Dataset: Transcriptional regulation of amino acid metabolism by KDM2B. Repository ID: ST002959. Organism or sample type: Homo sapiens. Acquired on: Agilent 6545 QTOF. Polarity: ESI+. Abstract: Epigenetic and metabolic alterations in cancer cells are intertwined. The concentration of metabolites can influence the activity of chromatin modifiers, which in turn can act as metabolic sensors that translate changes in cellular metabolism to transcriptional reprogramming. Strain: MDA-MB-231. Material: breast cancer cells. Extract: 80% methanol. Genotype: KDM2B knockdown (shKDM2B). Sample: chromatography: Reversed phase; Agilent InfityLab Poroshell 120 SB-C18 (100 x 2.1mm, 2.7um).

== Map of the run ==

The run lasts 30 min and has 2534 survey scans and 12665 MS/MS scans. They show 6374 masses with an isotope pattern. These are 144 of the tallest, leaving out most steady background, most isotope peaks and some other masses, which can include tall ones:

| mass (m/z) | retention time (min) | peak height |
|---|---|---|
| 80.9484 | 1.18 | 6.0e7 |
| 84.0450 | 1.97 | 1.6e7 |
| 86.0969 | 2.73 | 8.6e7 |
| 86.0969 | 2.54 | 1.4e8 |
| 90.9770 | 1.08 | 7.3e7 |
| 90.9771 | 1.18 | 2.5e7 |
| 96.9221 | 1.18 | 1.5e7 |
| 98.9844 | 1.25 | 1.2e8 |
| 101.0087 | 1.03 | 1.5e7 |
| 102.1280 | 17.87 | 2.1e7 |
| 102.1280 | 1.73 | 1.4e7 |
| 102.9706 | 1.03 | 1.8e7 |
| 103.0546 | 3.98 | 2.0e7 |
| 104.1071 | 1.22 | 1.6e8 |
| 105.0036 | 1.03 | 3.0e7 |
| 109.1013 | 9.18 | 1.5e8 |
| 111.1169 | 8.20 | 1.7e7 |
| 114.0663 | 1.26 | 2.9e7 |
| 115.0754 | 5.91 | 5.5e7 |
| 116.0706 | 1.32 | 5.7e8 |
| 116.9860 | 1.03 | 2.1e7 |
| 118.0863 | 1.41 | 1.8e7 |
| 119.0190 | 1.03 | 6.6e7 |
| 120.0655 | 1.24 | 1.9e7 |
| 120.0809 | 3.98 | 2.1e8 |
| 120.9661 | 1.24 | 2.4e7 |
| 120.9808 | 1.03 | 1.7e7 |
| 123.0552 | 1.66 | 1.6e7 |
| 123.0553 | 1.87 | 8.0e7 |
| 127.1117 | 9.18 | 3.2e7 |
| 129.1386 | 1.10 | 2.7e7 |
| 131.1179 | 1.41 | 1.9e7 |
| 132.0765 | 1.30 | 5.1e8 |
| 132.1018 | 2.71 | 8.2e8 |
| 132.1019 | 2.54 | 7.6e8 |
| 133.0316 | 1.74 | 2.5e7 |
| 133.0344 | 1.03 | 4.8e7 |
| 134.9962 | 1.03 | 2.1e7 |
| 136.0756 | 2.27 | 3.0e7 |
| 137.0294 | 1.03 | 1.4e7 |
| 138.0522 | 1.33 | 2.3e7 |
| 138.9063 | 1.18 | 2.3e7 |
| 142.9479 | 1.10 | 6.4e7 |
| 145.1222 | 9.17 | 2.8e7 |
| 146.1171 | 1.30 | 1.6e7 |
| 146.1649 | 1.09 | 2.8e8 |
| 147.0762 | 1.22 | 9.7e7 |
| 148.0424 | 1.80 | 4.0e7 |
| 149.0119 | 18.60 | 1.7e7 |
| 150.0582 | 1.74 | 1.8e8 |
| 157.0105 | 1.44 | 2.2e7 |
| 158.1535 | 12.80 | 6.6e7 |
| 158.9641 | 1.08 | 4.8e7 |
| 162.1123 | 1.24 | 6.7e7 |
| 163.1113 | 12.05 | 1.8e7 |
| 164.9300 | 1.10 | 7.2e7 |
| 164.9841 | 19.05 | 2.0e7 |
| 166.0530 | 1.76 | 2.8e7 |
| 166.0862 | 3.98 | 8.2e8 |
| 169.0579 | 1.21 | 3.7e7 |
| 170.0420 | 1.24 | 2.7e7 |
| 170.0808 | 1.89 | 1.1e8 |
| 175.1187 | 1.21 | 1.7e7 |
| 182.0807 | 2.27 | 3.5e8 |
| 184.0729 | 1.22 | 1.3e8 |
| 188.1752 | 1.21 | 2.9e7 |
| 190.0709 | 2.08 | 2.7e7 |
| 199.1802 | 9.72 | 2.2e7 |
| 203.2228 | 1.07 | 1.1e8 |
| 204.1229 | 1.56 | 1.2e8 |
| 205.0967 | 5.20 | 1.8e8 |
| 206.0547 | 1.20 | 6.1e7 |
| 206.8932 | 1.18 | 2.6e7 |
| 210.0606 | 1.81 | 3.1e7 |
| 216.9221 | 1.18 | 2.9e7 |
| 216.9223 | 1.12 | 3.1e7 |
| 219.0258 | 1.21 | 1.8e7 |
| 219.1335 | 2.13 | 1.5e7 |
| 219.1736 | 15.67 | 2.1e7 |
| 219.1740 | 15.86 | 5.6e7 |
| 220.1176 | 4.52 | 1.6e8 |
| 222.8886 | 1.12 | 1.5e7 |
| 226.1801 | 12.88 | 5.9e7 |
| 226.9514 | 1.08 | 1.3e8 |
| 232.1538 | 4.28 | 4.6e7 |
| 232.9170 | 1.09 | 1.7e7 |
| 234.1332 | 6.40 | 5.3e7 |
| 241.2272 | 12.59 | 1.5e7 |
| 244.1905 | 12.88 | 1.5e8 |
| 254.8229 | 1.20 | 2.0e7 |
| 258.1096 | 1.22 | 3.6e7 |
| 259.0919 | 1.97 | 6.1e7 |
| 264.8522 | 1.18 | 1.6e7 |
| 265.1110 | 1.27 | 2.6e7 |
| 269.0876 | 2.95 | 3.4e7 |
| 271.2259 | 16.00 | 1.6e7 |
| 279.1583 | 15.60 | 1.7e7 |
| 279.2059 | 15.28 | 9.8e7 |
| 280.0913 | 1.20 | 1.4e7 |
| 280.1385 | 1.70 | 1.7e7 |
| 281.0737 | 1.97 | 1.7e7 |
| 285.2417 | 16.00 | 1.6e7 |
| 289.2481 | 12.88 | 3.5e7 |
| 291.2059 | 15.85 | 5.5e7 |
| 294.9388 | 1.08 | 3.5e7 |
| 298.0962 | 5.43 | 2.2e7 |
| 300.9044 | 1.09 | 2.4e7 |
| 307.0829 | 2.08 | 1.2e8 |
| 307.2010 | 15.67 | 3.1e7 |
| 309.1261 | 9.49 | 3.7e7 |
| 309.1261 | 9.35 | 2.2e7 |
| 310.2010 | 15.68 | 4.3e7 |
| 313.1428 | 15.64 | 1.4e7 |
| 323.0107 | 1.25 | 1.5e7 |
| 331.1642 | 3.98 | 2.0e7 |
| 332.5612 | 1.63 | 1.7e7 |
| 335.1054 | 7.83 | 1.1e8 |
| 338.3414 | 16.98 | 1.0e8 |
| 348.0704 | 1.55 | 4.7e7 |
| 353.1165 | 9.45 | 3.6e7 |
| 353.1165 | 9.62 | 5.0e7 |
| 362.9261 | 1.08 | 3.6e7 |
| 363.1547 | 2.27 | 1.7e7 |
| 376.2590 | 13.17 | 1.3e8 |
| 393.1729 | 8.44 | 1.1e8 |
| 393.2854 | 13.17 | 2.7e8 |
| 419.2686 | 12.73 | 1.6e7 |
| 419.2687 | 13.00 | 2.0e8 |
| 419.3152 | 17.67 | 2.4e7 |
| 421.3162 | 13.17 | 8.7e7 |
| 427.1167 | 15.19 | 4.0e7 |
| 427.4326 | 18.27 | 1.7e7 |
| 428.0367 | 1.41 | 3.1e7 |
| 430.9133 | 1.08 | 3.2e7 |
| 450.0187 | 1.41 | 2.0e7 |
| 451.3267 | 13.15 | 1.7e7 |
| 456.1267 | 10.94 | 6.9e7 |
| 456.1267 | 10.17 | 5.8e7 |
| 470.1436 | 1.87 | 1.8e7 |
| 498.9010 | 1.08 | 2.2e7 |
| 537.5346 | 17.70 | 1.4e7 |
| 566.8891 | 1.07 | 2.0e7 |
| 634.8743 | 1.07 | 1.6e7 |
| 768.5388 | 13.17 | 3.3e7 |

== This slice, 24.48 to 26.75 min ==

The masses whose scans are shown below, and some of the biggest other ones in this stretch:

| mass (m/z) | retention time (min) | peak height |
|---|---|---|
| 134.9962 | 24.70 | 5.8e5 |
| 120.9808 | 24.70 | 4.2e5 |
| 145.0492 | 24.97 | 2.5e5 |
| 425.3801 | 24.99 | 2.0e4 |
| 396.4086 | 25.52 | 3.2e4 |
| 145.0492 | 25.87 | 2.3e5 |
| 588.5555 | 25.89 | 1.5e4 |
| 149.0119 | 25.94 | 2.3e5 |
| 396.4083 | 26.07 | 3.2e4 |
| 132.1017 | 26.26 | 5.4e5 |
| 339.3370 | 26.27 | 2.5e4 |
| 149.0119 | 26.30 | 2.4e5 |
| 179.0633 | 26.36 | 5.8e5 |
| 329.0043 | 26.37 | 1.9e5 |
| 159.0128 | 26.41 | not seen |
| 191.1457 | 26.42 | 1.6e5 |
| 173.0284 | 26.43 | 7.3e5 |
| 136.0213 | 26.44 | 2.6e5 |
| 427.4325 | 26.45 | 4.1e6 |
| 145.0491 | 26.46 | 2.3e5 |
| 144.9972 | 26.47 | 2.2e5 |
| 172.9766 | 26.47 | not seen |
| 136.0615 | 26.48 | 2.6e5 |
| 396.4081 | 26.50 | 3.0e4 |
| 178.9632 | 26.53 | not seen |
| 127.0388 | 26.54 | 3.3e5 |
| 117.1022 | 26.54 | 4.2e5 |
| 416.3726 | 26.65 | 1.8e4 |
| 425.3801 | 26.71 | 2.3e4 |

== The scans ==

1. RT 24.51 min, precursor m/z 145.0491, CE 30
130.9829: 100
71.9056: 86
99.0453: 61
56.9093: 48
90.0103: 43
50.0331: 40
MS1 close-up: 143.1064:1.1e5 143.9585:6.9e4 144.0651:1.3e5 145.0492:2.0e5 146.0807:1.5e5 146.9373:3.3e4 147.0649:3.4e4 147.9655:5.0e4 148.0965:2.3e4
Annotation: Ion formula probably C6H9O4+. Some main peaks are unassigned, so the spectrum may be mixed.

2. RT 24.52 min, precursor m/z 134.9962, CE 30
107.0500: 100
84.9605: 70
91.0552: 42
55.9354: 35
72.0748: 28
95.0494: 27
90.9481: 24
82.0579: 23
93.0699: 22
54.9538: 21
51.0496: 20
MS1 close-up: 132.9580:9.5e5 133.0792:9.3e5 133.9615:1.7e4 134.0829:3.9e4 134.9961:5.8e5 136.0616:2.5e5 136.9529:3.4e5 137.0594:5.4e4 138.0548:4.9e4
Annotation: No formula scored well. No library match.

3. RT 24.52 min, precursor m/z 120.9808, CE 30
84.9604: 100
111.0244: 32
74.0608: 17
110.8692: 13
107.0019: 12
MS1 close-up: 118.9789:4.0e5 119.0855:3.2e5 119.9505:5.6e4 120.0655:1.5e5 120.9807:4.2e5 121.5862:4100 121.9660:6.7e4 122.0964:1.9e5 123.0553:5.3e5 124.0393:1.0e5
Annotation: Likely inorganic or metal-containing ion. This scan alone may not settle the call.

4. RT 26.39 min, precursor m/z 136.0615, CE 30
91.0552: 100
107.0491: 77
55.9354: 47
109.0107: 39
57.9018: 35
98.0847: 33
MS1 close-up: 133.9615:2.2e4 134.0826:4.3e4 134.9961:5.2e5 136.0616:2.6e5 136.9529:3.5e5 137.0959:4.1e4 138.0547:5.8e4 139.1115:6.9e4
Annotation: Ion formula probably C5H6N5+. Possibly formed in the source.

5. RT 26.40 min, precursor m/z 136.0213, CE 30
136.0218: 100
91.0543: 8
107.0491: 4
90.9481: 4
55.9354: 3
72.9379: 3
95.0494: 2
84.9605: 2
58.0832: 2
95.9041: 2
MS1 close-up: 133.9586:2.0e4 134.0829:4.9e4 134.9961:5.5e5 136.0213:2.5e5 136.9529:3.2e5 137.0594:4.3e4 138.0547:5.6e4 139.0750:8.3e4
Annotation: No formula scored well. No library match.

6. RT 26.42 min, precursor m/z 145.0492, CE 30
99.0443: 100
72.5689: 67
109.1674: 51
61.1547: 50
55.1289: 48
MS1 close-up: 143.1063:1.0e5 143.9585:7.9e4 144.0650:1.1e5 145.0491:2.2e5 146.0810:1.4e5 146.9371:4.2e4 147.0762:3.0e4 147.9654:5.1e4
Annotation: Ion formula C6H9O4+; adduct and structure open. This scan alone may not settle the call.

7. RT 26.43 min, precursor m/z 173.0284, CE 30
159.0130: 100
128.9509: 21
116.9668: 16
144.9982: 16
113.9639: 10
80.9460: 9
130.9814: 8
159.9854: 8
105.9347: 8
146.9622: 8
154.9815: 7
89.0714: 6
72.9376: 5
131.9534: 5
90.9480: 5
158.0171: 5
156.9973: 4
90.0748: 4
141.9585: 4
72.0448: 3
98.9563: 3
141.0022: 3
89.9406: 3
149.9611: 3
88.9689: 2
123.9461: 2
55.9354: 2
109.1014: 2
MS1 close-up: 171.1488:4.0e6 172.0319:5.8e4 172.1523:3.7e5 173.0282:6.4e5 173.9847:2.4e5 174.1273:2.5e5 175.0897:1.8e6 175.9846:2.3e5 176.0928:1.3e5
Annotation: Likely inorganic or metal-containing ion.

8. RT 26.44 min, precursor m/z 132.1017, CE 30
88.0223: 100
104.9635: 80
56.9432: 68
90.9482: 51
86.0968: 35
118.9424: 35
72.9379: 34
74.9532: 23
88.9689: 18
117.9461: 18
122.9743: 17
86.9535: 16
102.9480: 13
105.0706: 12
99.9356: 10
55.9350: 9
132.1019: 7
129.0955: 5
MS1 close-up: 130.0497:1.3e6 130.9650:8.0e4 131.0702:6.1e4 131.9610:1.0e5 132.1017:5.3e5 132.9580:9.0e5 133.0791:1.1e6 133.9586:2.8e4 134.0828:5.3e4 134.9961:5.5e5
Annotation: Ion formula C6H14NO2+; adduct and structure open. Some main peaks are unassigned, so the spectrum may be mixed.

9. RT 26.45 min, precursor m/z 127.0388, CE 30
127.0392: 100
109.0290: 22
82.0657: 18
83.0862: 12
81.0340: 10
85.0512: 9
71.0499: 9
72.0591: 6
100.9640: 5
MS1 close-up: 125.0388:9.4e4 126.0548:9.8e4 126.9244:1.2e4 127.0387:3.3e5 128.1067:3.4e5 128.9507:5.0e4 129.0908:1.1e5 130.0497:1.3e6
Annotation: Ion formula probably C6H7O3+.

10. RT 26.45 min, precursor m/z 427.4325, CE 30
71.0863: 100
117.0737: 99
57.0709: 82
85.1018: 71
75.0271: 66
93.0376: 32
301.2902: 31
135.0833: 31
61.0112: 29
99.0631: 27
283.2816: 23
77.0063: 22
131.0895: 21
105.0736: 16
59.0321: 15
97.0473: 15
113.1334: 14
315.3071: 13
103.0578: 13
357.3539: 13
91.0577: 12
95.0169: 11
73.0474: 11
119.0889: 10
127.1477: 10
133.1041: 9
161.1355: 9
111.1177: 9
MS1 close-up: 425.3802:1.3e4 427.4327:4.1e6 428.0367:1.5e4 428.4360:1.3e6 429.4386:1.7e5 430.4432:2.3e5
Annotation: Fragments with one fitting formula: 113.1334 C8H17+, 111.1177 C8H15+, 85.1018 C6H13+, 71.0863 C5H11+. No formula scored well. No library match.

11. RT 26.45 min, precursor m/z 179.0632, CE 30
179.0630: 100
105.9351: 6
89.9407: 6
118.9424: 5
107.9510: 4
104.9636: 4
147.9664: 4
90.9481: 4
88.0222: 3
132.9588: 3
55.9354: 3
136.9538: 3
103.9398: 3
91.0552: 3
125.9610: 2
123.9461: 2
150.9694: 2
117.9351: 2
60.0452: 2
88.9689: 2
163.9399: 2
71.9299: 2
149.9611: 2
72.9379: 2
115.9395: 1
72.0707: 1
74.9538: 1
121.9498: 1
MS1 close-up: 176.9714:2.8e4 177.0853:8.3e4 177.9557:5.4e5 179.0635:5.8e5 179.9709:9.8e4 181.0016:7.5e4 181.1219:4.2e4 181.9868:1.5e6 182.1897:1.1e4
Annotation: Likely inorganic or metal-containing ion.

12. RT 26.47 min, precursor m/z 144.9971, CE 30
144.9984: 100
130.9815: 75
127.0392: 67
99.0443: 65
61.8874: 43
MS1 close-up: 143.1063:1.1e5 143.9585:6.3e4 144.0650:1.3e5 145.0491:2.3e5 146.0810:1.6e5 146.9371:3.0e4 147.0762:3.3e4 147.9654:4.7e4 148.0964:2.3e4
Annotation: Likely inorganic or metal-containing ion. This scan alone may not settle the call.

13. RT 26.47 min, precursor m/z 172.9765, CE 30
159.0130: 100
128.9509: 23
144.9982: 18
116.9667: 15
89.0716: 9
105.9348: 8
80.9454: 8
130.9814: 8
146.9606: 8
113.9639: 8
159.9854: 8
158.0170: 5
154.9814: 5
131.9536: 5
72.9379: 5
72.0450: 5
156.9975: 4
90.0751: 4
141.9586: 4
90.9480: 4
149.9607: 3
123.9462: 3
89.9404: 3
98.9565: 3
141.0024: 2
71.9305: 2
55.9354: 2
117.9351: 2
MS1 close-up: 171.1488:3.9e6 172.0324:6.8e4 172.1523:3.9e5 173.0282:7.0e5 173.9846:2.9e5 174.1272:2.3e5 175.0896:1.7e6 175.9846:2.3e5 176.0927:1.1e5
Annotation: Likely inorganic or metal-containing ion.

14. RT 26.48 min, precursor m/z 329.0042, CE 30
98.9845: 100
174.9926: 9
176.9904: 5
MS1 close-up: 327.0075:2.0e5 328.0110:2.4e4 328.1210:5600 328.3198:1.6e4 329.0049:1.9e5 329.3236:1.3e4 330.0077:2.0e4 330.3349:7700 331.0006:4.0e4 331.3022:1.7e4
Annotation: Ion formula probably C9H19Cl3O4P+. The selected precursor is its M+2 isotope peak.

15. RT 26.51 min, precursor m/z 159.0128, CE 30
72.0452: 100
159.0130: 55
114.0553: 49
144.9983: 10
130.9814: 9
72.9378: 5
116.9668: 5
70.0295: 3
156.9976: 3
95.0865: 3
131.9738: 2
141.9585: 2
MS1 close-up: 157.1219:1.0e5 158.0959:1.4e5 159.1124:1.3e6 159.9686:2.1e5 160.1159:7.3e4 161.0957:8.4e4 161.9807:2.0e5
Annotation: Likely inorganic or metal-containing ion. This scan alone may not settle the call.

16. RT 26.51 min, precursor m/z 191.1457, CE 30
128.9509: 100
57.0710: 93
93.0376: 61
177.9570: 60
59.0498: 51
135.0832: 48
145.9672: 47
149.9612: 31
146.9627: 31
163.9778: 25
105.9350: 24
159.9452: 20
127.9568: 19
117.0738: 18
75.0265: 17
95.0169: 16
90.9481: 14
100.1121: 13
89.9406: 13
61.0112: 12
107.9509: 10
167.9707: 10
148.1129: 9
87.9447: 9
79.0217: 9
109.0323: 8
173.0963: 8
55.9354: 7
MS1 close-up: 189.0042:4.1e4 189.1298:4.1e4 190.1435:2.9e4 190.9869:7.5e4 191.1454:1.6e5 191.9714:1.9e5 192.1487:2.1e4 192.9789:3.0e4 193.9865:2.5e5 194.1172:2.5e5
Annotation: Mass differences fit C4H8 to 135.0832. Fragments with one fitting formula: 59.0498 C3H7O+. No formula scored well. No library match.

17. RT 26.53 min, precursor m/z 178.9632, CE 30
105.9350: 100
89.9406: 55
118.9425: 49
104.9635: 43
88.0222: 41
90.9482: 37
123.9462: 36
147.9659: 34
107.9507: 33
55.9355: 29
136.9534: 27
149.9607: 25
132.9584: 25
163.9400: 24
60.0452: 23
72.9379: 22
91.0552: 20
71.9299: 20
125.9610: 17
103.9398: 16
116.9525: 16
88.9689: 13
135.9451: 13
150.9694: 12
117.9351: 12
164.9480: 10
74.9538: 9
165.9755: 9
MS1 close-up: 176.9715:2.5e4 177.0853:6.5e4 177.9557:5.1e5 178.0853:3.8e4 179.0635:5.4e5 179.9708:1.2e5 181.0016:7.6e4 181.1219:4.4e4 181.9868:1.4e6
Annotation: Likely inorganic or metal-containing ion.

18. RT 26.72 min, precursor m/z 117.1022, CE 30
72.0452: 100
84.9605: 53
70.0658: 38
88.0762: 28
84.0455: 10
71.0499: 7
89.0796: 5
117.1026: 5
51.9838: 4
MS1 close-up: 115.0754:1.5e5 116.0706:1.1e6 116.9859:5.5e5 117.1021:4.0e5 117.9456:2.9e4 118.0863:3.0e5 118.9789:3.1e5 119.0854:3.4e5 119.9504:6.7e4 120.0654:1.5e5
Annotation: Ion C5H13N2O+, likely [M+H]+ of C5H12N2O; structure open. The spectrum may be mixed.
Chance of each structure for C5H12N2O [M+H]+:
  Tetramethylurea, CN(C)C(=O)N(C)C (0.56)
  something else (0.44)
Peak formulas, by exact mass:
  70.0658 C4H8N+ (loss of CH5NO)
  71.0499 C4H7O+ (loss of CH6N2)
  72.0452 C3H6NO+ (loss of C2H7N)
  88.0762 C4H10NO+ (loss of CH3N)
  117.1026 C5H13N2O+ precursor

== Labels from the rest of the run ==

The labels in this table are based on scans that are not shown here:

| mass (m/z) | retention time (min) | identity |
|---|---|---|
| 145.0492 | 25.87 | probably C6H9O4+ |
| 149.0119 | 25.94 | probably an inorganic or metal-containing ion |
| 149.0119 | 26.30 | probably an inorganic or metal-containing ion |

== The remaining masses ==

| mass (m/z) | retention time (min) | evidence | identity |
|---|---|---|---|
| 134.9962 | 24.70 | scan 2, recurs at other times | unknown (perhaps background, or a peak's tail) |
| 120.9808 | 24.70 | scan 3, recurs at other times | probably an inorganic or metal-containing ion (perhaps background, or a peak's tail) |
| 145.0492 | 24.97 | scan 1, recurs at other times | tentatively C6H9O4+ (the spectrum may be mixed) (perhaps background, or a peak's tail) |
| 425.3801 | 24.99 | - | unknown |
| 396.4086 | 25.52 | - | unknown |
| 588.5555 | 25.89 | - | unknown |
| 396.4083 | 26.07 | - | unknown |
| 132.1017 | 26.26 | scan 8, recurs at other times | probably C6H14NO2+ (the spectrum may be mixed) (perhaps background, or a peak's tail) |
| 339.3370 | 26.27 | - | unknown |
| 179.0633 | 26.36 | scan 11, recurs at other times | probably an inorganic or metal-containing ion (perhaps background, or a peak's tail) |
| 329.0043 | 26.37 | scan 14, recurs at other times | perhaps an isotope peak of C9H19Cl3O4P+ (perhaps background, or a peak's tail) |
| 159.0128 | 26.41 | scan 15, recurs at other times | probably an inorganic or metal-containing ion (not in the survey scan, so doubtful) (perhaps background, or a peak's tail) |
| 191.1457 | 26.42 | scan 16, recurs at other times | unknown (perhaps background, or a peak's tail) |
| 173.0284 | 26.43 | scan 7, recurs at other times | probably an inorganic or metal-containing ion (perhaps background, or a peak's tail) |
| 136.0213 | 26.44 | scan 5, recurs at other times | unknown (perhaps background, or a peak's tail) |
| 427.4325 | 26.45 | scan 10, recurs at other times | unknown (perhaps background, or a peak's tail) |
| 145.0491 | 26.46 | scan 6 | probably C6H9O4+ |
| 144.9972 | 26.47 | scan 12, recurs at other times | probably an inorganic or metal-containing ion (perhaps background, or a peak's tail) |
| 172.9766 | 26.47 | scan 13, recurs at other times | probably an inorganic or metal-containing ion (not in the survey scan, so doubtful) (perhaps background, or a peak's tail) |
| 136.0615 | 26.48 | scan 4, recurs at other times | tentatively C5H6N5+ (perhaps background, or a peak's tail) |
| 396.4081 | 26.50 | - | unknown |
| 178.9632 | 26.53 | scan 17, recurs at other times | probably an inorganic or metal-containing ion (not in the survey scan, so doubtful) (perhaps background, or a peak's tail) |
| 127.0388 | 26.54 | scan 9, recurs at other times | tentatively C6H7O3+ (perhaps background, or a peak's tail) |
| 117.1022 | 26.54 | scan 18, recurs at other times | probably C5H12N2O [M+H]+ (the spectrum may be mixed) (perhaps background, or a peak's tail) |
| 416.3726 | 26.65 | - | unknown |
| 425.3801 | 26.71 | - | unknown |